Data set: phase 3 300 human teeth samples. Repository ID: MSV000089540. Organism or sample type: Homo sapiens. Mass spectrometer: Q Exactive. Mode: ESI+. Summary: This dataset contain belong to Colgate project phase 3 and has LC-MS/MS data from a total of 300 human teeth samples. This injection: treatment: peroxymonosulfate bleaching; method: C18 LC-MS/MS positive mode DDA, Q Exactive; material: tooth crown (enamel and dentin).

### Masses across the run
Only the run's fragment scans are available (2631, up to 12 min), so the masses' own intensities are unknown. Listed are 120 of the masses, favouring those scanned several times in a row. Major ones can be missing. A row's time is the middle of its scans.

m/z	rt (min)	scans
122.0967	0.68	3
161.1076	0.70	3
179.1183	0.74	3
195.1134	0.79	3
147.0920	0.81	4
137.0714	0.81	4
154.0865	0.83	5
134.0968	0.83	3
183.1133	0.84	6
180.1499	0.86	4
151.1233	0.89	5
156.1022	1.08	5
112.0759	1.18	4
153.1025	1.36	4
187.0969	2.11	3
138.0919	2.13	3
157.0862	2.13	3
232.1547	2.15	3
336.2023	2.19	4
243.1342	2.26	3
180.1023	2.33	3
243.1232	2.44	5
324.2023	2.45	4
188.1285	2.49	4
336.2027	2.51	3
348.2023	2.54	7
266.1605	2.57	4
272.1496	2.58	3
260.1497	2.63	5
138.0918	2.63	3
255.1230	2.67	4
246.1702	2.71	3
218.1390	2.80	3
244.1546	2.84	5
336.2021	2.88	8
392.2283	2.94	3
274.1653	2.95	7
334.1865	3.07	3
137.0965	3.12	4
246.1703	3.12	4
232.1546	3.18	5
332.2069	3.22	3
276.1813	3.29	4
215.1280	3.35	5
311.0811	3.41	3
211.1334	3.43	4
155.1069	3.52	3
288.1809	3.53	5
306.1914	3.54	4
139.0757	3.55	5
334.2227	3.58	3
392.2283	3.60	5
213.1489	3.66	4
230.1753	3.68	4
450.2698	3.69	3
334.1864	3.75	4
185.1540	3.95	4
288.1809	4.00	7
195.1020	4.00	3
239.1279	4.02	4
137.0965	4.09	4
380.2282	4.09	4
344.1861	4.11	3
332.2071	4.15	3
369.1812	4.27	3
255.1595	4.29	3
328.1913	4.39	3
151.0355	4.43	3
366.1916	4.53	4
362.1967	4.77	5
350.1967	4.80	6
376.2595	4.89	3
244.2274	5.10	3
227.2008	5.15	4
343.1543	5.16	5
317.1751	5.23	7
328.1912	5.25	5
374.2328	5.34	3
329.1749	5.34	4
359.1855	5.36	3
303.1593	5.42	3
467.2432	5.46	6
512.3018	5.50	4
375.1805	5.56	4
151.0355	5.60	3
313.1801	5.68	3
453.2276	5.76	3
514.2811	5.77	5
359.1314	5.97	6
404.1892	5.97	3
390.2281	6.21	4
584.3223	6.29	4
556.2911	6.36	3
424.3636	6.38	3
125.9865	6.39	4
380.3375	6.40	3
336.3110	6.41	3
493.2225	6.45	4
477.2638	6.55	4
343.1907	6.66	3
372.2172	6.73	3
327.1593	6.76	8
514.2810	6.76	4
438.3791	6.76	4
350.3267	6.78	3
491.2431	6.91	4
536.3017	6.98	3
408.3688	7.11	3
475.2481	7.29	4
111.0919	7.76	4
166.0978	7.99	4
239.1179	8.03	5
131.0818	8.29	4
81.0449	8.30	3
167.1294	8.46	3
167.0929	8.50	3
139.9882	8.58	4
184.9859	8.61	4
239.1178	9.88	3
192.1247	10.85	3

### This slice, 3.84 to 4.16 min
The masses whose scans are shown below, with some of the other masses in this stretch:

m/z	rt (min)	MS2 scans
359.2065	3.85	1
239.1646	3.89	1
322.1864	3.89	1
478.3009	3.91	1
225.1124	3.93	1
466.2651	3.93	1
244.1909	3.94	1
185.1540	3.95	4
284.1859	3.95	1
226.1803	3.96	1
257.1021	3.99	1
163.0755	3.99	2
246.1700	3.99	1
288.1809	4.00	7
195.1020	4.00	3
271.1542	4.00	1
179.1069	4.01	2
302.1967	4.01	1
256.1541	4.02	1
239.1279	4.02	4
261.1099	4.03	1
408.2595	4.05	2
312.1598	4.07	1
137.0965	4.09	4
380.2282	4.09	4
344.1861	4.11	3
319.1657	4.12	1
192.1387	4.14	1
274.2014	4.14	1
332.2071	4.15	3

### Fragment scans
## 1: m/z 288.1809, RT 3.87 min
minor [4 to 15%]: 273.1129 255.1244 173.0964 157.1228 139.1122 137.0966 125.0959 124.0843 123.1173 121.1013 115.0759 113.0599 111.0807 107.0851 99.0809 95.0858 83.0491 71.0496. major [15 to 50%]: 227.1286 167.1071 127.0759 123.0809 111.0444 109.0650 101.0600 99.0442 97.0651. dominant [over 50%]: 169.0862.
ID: Ion C14H26NO5+, likely [M+NH4]+ of C14H22O5; structure open. Confidence 0.76.
Annotated peaks: 71.0496: C4H7O+; 83.0491: C5H7O+; 95.0858: C7H11+ (C7H15NO5 lost); 97.0651: C6H9O+ (C8H17NO4 lost); 99.0442: C5H7O2+ (C9H19NO3 lost); 99.0809: C6H11O+ (C8H15NO4 lost); 101.0600: C5H9O2+ (C9H17NO3 lost); 107.0851: C8H11+ (C6H15NO5 lost); 109.0650: C7H9O+ (C7H17NO4 lost); 111.0444: C6H7O2+ (C8H19NO3 lost); 111.0807: C7H11O+ (C7H15NO4 lost); 113.0599: C6H9O2+ (C8H17NO3 lost); 115.0759: C6H11O2+ (C8H15NO3 lost); 121.1013: C9H13+ (C5H13NO5 lost); 123.1173: C9H15+ (C5H11NO5 lost); 125.0959: C8H13O+ (C6H13NO4 lost); 127.0759: C7H11O2+ (C7H15NO3 lost); 137.0966: C9H13O+ (C5H13NO4 lost); 139.1122: C9H15O+ (C5H11NO4 lost); 157.1228: C9H17O2+ (C5H9NO3 lost); 167.1071: C10H15O2+ (C4H11NO3 lost); 169.0862: C9H13O3+ (C5H13NO2 lost); 173.0964: C12H13O+; 227.1286: C12H19O4+ (C2H7NO lost)

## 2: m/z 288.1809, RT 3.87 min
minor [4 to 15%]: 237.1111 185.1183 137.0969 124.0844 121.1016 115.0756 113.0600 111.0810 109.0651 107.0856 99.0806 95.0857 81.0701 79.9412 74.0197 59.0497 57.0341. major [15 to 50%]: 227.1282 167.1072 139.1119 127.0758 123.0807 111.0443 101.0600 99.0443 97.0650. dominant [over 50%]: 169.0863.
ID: Ion C14H26NO5+, likely [M+NH4]+ of C14H22O5; structure open. Confidence 0.77.
Annotated peaks: 57.0341: C3H5O+; 59.0497: C3H7O+; 81.0701: C6H9+; 95.0857: C7H11+ (C7H15NO5 lost); 97.0650: C6H9O+ (C8H17NO4 lost); 99.0443: C5H7O2+ (C9H19NO3 lost); 99.0806: C6H11O+ (C8H15NO4 lost); 101.0600: C5H9O2+ (C9H17NO3 lost); 107.0856: C8H11+ (C6H15NO5 lost); 109.0651: C7H9O+ (C7H17NO4 lost); 111.0443: C6H7O2+ (C8H19NO3 lost); 111.0810: C7H11O+ (C7H15NO4 lost); 113.0600: C6H9O2+ (C8H17NO3 lost); 115.0756: C6H11O2+ (C8H15NO3 lost); 121.1016: C9H13+ (C5H13NO5 lost); 127.0758: C7H11O2+ (C7H15NO3 lost); 137.0969: C9H13O+ (C5H13NO4 lost); 139.1119: C9H15O+ (C5H11NO4 lost); 167.1072: C10H15O2+ (C4H11NO3 lost); 169.0863: C9H13O3+ (C5H13NO2 lost); 185.1183: C10H17O3+ (C4H9NO2 lost); 227.1282: C12H19O4+ (C2H7NO lost)

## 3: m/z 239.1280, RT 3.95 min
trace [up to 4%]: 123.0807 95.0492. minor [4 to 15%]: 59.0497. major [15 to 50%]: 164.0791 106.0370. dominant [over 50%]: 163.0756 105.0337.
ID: Ion C13H19O4+, likely [M+H]+ of C13H18O4; structure open. Confidence 0.97.
Possible structures for C13H18O4 [M+H]+ (probability): 0.14 2-[2-(2-methoxyethoxy)ethoxy]-1-phenylethanone, COCCOCCOCC(=O)c1ccccc1; 0.09 1-(2-hydroxypropoxy)propan-2-yl benzoate, CC(O)COCC(C)OC(=O)c1ccccc1; 0.77 none of these
Annotated peaks: 59.0497: C3H7O+ (C10H12O3 lost); 105.0337: C7H5O+ (C6H14O3 lost); 163.0756: C10H11O2+ (C3H8O2 lost)

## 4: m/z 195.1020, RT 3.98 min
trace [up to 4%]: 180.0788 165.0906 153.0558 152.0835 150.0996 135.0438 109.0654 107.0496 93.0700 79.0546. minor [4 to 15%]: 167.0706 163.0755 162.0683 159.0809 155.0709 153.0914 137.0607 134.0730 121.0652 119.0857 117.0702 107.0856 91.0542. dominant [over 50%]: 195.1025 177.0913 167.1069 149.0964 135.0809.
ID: Ion C11H15O3+, likely [M+H]+ of C11H14O3; structure open. Confidence 0.83.
Annotated peaks: 91.0542: C7H7+ (C4H8O3 lost); 107.0856: C8H11+ (C3H4O3 lost); 117.0702: C9H9+ (C2H6O3 lost); 119.0857: C9H11+ (C2H4O3 lost); 121.0652: C8H9O+ (C3H6O2 lost); 135.0809: C9H11O+ (C2H4O2 lost); 137.0607: C8H9O2+ (C3H6O lost); 149.0964: C10H13O+ (CH2O2 lost); 153.0914: C9H13O2+ (C2H2O lost); 155.0709: C8H11O3+ (C3H4 lost); 159.0809: C11H11O+ (2 H2O lost); 163.0755: C10H11O2+ (CH4O lost); 167.0706: C9H11O3+ (C2H4 lost); 167.1069: C10H15O2+ (CO lost); 177.0913: C11H13O2+ (H2O lost); 195.1025: precursor

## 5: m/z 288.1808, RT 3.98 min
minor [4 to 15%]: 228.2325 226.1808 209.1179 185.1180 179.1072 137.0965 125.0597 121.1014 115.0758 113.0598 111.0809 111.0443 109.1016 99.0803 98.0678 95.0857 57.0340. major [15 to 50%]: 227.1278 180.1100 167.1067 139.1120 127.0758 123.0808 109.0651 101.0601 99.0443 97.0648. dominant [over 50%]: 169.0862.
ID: Ion C14H26NO5+, likely [M+NH4]+ of C14H22O5; structure open. Confidence 0.75.
Annotated peaks: 57.0340: C3H5O+; 95.0857: C7H11+ (C7H15NO5 lost); 97.0648: C6H9O+ (C8H17NO4 lost); 99.0443: C5H7O2+ (C9H19NO3 lost); 99.0803: C6H11O+ (C8H15NO4 lost); 101.0601: C5H9O2+ (C9H17NO3 lost); 109.0651: C7H9O+ (C7H17NO4 lost); 109.1016: C8H13+ (C6H13NO5 lost); 111.0443: C6H7O2+ (C8H19NO3 lost); 111.0809: C7H11O+ (C7H15NO4 lost); 113.0598: C6H9O2+ (C8H17NO3 lost); 115.0758: C6H11O2+ (C8H15NO3 lost); 121.1014: C9H13+ (C5H13NO5 lost); 125.0597: C7H9O2+ (C7H17NO3 lost); 127.0758: C7H11O2+ (C7H15NO3 lost); 137.0965: C9H13O+ (C5H13NO4 lost); 139.1120: C9H15O+ (C5H11NO4 lost); 167.1067: C10H15O2+ (C4H11NO3 lost); 169.0862: C9H13O3+ (C5H13NO2 lost); 179.1072: C11H15O2+; 185.1180: C10H17O3+ (C4H9NO2 lost); 209.1179: C12H17O3+; 226.1808: C13H24NO2+ (CH2O3 lost); 227.1278: C12H19O4+ (C2H7NO lost)

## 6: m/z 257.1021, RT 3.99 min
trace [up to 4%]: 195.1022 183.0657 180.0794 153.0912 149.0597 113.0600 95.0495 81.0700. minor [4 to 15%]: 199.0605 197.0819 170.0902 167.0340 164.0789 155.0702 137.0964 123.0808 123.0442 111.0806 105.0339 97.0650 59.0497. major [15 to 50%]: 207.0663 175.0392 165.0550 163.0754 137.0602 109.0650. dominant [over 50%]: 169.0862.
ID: Ion C12H17O6+, likely [M+H]+ of C12H16O6; structure open. Confidence 0.90.
Possible structures for C12H16O6 [M+H]+ (probability): 0.08 COC(=O)C1C(C(=O)OC)C2(C)OC1(C)CC2=O; 0.04 COC(=O)C1C(=O)C=C(O)C(C(=O)OC)C1(C)C; 0.04 COC1=CC(=O)OC12OC(C)(OC)C(C)C21CO1 (in silico); 0.04 C=C1C2(OC(=O)C=C2OC)OC(C)(OC)C1(C)O (in silico); 0.80 none of these
Annotated peaks: 59.0497: C3H7O+ (C9H10O5 lost); 97.0650: C6H9O+ (C6H8O5 lost); 105.0339: C7H5O+ (C5H12O5 lost); 109.0650: C7H9O+ (C5H8O5 lost); 111.0806: C7H11O+ (C5H6O5 lost); 123.0442: C7H7O2+ (C5H10O4 lost); 137.0602: C8H9O2+ (C4H8O4 lost); 137.0964: C9H13O+ (C3H4O5 lost); 155.0702: C8H11O3+ (C4H6O3 lost); 163.0754: C10H11O2+ (C2H6O4 lost); 165.0550: C9H9O3+ (C3H8O3 lost); 167.0340: C8H7O4+ (C4H10O2 lost); 169.0862: C9H13O3+ (C3H4O3 lost); 175.0392: C10H7O3+; 197.0819: C10H13O4+ (C2H4O2 lost); 199.0605: C9H11O5+ (C3H6O lost); 207.0663: C11H11O4+

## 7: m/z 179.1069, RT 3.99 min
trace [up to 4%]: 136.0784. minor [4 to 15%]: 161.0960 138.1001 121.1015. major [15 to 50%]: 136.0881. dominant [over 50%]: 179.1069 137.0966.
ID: Ion C11H15O2+, likely [M+H]+ of C11H14O2; structure open. Confidence 0.93.
Annotated peaks: 121.1015: C9H13+ (C2H2O2 lost); 136.0881: C9H12O+•; 137.0966: C9H13O+ (C2H2O lost); 161.0960: C11H13O+ (H2O lost); 179.1069: precursor

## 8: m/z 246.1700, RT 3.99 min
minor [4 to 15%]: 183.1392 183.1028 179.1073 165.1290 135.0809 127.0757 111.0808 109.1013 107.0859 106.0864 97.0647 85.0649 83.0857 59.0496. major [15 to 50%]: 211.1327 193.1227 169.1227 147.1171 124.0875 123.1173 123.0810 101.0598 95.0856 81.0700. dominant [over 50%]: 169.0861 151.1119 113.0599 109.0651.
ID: Ion C12H24NO4+, likely [M+NH4]+ of C12H20O4; structure open. Confidence 0.99.
Annotated peaks: 59.0496: C3H7O+ (C9H17NO3 lost); 81.0700: C6H9+ (C6H15NO4 lost); 83.0857: C6H11+ (C6H13NO4 lost); 85.0649: C5H9O+ (C7H15NO3 lost); 95.0856: C7H11+ (C5H13NO4 lost); 97.0647: C6H9O+ (C6H15NO3 lost); 101.0598: C5H9O2+ (C7H15NO2 lost); 107.0859: C8H11+; 109.0651: C7H9O+; 109.1013: C8H13+ (C4H11NO4 lost); 111.0808: C7H11O+ (C5H13NO3 lost); 113.0599: C6H9O2+ (C6H15NO2 lost); 123.1173: C9H15+ (C3H9NO4 lost); 127.0757: C7H11O2+ (C5H13NO2 lost); 135.0809: C9H11O+; 147.1171: C11H15+; 151.1119: C10H15O+; 169.0861: C9H13O3+; 169.1227: C10H17O2+ (C2H7NO2 lost); 179.1073: C11H15O2+; 183.1028: C10H15O3+; 183.1392: C11H19O2+ (CH5NO2 lost); 193.1227: C12H17O2+ (2 H2O + NH3 lost); 211.1327: C12H19O3+ (H2O + NH3 lost)

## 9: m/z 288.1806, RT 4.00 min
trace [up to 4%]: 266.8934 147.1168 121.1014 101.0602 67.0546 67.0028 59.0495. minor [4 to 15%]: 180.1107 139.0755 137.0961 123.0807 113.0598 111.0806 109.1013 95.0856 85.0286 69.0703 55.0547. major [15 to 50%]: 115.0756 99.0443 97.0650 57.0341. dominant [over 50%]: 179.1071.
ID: Ion C14H26NO5+, likely [M+NH4]+ of C14H22O5; structure open. Confidence 0.99.
Annotated peaks: 55.0547: C4H7+; 57.0341: C3H5O+; 69.0703: C5H9+; 85.0286: C4H5O2+; 95.0856: C7H11+ (C7H15NO5 lost); 97.0650: C6H9O+ (C8H17NO4 lost); 99.0443: C5H7O2+ (C9H19NO3 lost); 109.1013: C8H13+ (C6H13NO5 lost); 111.0806: C7H11O+ (C7H15NO4 lost); 113.0598: C6H9O2+ (C8H17NO3 lost); 115.0756: C6H11O2+ (C8H15NO3 lost); 137.0961: C9H13O+ (C5H13NO4 lost); 139.0755: C8H11O2+ (C6H15NO3 lost); 179.1071: C11H15O2+

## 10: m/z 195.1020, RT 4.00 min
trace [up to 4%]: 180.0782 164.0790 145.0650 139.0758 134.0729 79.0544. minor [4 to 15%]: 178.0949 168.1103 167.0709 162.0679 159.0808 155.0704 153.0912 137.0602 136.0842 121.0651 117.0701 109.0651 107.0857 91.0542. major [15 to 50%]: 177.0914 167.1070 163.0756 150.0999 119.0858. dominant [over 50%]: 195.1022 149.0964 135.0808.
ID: Ion C11H15O3+, likely [M+H]+ of C11H14O3; structure open. Confidence 0.82.
Annotated peaks: 91.0542: C7H7+ (C4H8O3 lost); 107.0857: C8H11+ (C3H4O3 lost); 109.0651: C7H9O+ (C4H6O2 lost); 117.0701: C9H9+ (C2H6O3 lost); 119.0858: C9H11+ (C2H4O3 lost); 121.0651: C8H9O+ (C3H6O2 lost); 135.0808: C9H11O+ (C2H4O2 lost); 137.0602: C8H9O2+ (C3H6O lost); 149.0964: C10H13O+ (CH2O2 lost); 153.0912: C9H13O2+ (C2H2O lost); 155.0704: C8H11O3+ (C3H4 lost); 159.0808: C11H11O+ (2 H2O lost); 163.0756: C10H11O2+ (CH4O lost); 167.0709: C9H11O3+ (C2H4 lost); 167.1070: C10H15O2+ (CO lost); 177.0914: C11H13O2+ (H2O lost); 195.1022: precursor

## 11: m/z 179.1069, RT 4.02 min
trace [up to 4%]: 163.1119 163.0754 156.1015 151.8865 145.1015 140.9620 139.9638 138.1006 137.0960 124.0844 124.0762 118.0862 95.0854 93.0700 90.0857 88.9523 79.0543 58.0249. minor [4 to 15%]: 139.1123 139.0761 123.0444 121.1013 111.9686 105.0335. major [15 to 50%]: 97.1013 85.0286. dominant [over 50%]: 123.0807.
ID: The ion is C11H15O2+. Confidence 1.00.
Annotated peaks: 85.0286: C4H5O2+ (C7H10 lost); 97.1013: C7H13+ (C4H2O2 lost); 105.0335: C7H5O+ (C4H10O lost); 121.1013: C9H13+ (C2H2O2 lost); 123.0444: C7H7O2+ (C4H8 lost); 139.0761: C8H11O2+ (C3H4 lost)

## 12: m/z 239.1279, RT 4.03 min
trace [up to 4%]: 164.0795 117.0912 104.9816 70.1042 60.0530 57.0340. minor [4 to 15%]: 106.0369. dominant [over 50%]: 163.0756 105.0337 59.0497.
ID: Ion C13H19O4+, likely [M+H]+ of C13H18O4; structure open. Confidence 0.99. Class: Benzene and substituted derivatives.
Possible structures for C13H18O4 [M+H]+ (probability): 0.05 1-(1-hydroxypropan-2-yloxy)propan-2-yl benzoate, CC(CO)OCC(C)OC(=O)c1ccccc1; 0.04 3-(3-hydroxypropoxy)propyl benzoate, O=C(OCCCOCCCO)c1ccccc1; 0.03 1-(2-hydroxypropoxy)propan-2-yl benzoate, CC(O)COCC(C)OC(=O)c1ccccc1; 0.88 none of these
Annotated peaks: 59.0497: C3H7O+ (C10H12O3 lost); 105.0337: C7H5O+ (C6H14O3 lost); 163.0756: C10H11O2+ (C3H8O2 lost)

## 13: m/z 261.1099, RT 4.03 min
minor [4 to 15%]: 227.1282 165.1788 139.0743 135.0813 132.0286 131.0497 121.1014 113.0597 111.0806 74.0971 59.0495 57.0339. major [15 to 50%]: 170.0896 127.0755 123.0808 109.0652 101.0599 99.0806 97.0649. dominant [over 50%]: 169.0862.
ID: Comes out with scan 3, and the two masses fit one molecule, C13H18O4, as [M+H]+ there and [M+Na]+ here. The ion is then C13H18NaO4+.
Annotated peaks: 57.0339: C3H5O+; 59.0495: C3H7O+; 97.0649: C6H9O+ (C7H9NaO3 lost); 99.0806: C6H11O+ (C7H7NaO3 lost); 101.0599: C5H9O2+ (C8H9NaO2 lost); 109.0652: C7H9O+ (C6H9NaO3 lost); 111.0806: C7H11O+ (C6H7NaO3 lost); 113.0597: C6H9O2+ (C7H9NaO2 lost); 121.1014: C9H13+ (C4H5NaO4 lost); 127.0755: C7H11O2+ (C6H7NaO2 lost); 131.0497: C9H7O+; 135.0813: C9H11O+ (C4H7NaO3 lost); 139.0743: C6H12NaO2+ (C7H6O2 lost); 169.0862: C9H13O3+ (C4H5NaO lost)

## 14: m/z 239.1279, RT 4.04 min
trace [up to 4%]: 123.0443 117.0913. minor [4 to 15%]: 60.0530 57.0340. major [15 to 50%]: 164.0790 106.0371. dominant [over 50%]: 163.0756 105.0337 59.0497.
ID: Ion C13H19O4+, likely [M+H]+ of C13H18O4; structure open. Confidence 0.98. Class: Benzene and substituted derivatives.
Possible structures for C13H18O4 [M+H]+ (probability): 0.05 1-(1-hydroxypropan-2-yloxy)propan-2-yl benzoate, CC(CO)OCC(C)OC(=O)c1ccccc1; 0.04 3-(3-hydroxypropoxy)propyl benzoate, O=C(OCCCOCCCO)c1ccccc1; 0.03 1-(2-hydroxypropoxy)propan-2-yl benzoate, CC(O)COCC(C)OC(=O)c1ccccc1; 0.88 none of these
Annotated peaks: 57.0340: C3H5O+ (C10H14O3 lost); 59.0497: C3H7O+ (C10H12O3 lost); 105.0337: C7H5O+ (C6H14O3 lost); 163.0756: C10H11O2+ (C3H8O2 lost)

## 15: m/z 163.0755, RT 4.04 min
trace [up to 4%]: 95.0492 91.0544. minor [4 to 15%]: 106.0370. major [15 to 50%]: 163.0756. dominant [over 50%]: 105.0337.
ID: The ion is C10H11O2+. Confidence 1.00.
Possible structures (probability): 0.13 Allyl benzoate, C=CCOC(=O)c1ccccc1 as [M+H]+; 0.11 Benzoylacetone, CC(=O)CC(=O)c1ccccc1 as [M+H]+; 0.06 3-hydroxypropyl benzoate, O=C(OCCCO)c1ccccc1 as [M+H-H2O]+; 0.70 none of these
Annotated peaks: 105.0337: C7H5O+ (C3H6O lost); 163.0756: precursor

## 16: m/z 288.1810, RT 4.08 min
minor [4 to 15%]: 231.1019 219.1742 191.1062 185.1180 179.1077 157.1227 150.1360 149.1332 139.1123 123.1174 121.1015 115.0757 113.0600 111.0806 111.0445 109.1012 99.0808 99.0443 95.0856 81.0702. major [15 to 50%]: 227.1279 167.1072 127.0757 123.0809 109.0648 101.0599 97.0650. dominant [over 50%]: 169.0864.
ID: Ion C14H26NO5+, likely [M+NH4]+ of C14H22O5; structure open. Confidence 0.76.
Annotated peaks: 81.0702: C6H9+; 95.0856: C7H11+ (C7H15NO5 lost); 97.0650: C6H9O+ (C8H17NO4 lost); 99.0443: C5H7O2+ (C9H19NO3 lost); 99.0808: C6H11O+ (C8H15NO4 lost); 101.0599: C5H9O2+ (C9H17NO3 lost); 109.0648: C7H9O+ (C7H17NO4 lost); 109.1012: C8H13+ (C6H13NO5 lost); 111.0445: C6H7O2+ (C8H19NO3 lost); 111.0806: C7H11O+ (C7H15NO4 lost); 113.0600: C6H9O2+ (C8H17NO3 lost); 115.0757: C6H11O2+ (C8H15NO3 lost); 121.1015: C9H13+ (C5H13NO5 lost); 123.1174: C9H15+ (C5H11NO5 lost); 127.0757: C7H11O2+ (C7H15NO3 lost); 139.1123: C9H15O+ (C5H11NO4 lost); 149.1332: C11H17+ (C3H9NO5 lost); 157.1227: C9H17O2+ (C5H9NO3 lost); 167.1072: C10H15O2+ (C4H11NO3 lost); 169.0864: C9H13O3+ (C5H13NO2 lost); 179.1077: C11H15O2+; 185.1180: C10H17O3+ (C4H9NO2 lost); 191.1062: C12H15O2+; 227.1279: C12H19O4+ (C2H7NO lost)

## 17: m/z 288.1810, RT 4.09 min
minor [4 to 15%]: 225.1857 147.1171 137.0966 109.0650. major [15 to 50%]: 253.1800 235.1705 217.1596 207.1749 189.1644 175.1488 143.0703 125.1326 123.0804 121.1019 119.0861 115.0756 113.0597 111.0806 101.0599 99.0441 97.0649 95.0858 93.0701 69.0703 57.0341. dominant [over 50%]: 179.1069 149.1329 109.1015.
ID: Tentative composition C14H26NO5+. Confidence 0.76.
Annotated peaks: 57.0341: C3H5O+; 69.0703: C5H9+; 93.0701: C7H9+ (C7H17NO5 lost); 95.0858: C7H11+ (C7H15NO5 lost); 97.0649: C6H9O+ (C8H17NO4 lost); 99.0441: C5H7O2+ (C9H19NO3 lost); 101.0599: C5H9O2+ (C9H17NO3 lost); 109.0650: C7H9O+ (C7H17NO4 lost); 109.1015: C8H13+ (C6H13NO5 lost); 111.0806: C7H11O+ (C7H15NO4 lost); 113.0597: C6H9O2+ (C8H17NO3 lost); 115.0756: C6H11O2+ (C8H15NO3 lost); 119.0861: C9H11+; 121.1019: C9H13+ (C5H13NO5 lost); 125.1326: C9H17+ (C5H9NO5 lost); 137.0966: C9H13O+ (C5H13NO4 lost); 143.0703: C7H11O3+ (C7H15NO2 lost); 147.1171: C11H15+; 149.1329: C11H17+ (C3H9NO5 lost); 175.1488: C13H19+; 179.1069: C11H15O2+

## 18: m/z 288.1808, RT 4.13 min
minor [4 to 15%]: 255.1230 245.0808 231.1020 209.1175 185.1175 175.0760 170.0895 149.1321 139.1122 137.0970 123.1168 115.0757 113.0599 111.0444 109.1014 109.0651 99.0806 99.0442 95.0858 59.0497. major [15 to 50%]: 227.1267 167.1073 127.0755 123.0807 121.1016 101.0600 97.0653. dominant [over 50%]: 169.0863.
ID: Ion C14H26NO5+, likely [M+NH4]+ of C14H22O5; structure open. Confidence 0.76.
Annotated peaks: 59.0497: C3H7O+; 95.0858: C7H11+ (C7H15NO5 lost); 97.0653: C6H9O+ (C8H17NO4 lost); 99.0442: C5H7O2+ (C9H19NO3 lost); 99.0806: C6H11O+ (C8H15NO4 lost); 101.0600: C5H9O2+ (C9H17NO3 lost); 109.0651: C7H9O+ (C7H17NO4 lost); 109.1014: C8H13+ (C6H13NO5 lost); 111.0444: C6H7O2+ (C8H19NO3 lost); 113.0599: C6H9O2+ (C8H17NO3 lost); 115.0757: C6H11O2+ (C8H15NO3 lost); 121.1016: C9H13+ (C5H13NO5 lost); 123.1168: C9H15+ (C5H11NO5 lost); 127.0755: C7H11O2+ (C7H15NO3 lost); 137.0970: C9H13O+ (C5H13NO4 lost); 139.1122: C9H15O+ (C5H11NO4 lost); 149.1321: C11H17+ (C3H9NO5 lost); 167.1073: C10H15O2+ (C4H11NO3 lost); 169.0863: C9H13O3+ (C5H13NO2 lost); 175.0760: C11H11O2+; 185.1175: C10H17O3+ (C4H9NO2 lost); 209.1175: C12H17O3+

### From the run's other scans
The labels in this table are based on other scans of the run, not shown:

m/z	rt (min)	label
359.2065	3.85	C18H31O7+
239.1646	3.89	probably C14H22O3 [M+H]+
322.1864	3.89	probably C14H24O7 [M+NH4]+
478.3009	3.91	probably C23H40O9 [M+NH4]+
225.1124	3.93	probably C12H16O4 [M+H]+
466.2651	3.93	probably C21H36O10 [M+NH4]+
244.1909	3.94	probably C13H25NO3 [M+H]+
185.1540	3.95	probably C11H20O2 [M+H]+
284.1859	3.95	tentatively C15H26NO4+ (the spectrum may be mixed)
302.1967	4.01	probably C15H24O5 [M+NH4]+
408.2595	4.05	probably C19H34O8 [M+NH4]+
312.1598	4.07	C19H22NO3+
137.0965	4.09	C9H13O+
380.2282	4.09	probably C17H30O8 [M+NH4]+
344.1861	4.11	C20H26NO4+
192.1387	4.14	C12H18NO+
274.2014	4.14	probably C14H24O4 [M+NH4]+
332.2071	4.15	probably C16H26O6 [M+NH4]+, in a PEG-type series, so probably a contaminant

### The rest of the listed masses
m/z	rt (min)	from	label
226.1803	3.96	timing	probably [M+H-H2O]+ of the molecule that gives 244.1909 (C13H25NO3)
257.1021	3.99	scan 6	probably C12H16O6 [M+H]+
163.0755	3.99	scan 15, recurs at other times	C10H11O2+ (perhaps background, or a peak's tail)
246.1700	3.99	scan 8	probably C12H20O4 [M+NH4]+
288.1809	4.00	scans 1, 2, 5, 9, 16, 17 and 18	probably C14H22O5 [M+NH4]+, in a PEG-type series, so probably a contaminant
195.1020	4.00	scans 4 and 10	probably C11H14O3 [M+H]+
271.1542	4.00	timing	probably [M+H]+ of the molecule that gives 288.1809 (C14H22O5), in a PEG-type series, so probably a contaminant
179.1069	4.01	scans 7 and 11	probably C11H14O2 [M+H]+
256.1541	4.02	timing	probably [M+NH4]+ of the molecule that gives 239.1279 (C13H18O4)
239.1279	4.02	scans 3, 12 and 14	probably C13H18O4 [M+H]+
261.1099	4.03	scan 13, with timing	probably [M+Na]+ of the molecule that gives 239.1279 (C13H18O4)
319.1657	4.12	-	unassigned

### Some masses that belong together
- At 3.94 min, 2 masses probably come from one molecule, C13H25NO3: 244.1909 [M+H]+ and 226.1803 [M+H-H2O]+.
- At 4.00 min, 2 masses probably come from one molecule, C14H22O5, in a PEG-type series, so probably a contaminant: 288.1809 [M+NH4]+ and 271.1542 [M+H]+.
- At 4.02 min, 3 masses probably come from one molecule, C13H18O4: 239.1279 [M+H]+, 261.1099 [M+Na]+ and 256.1541 [M+NH4]+.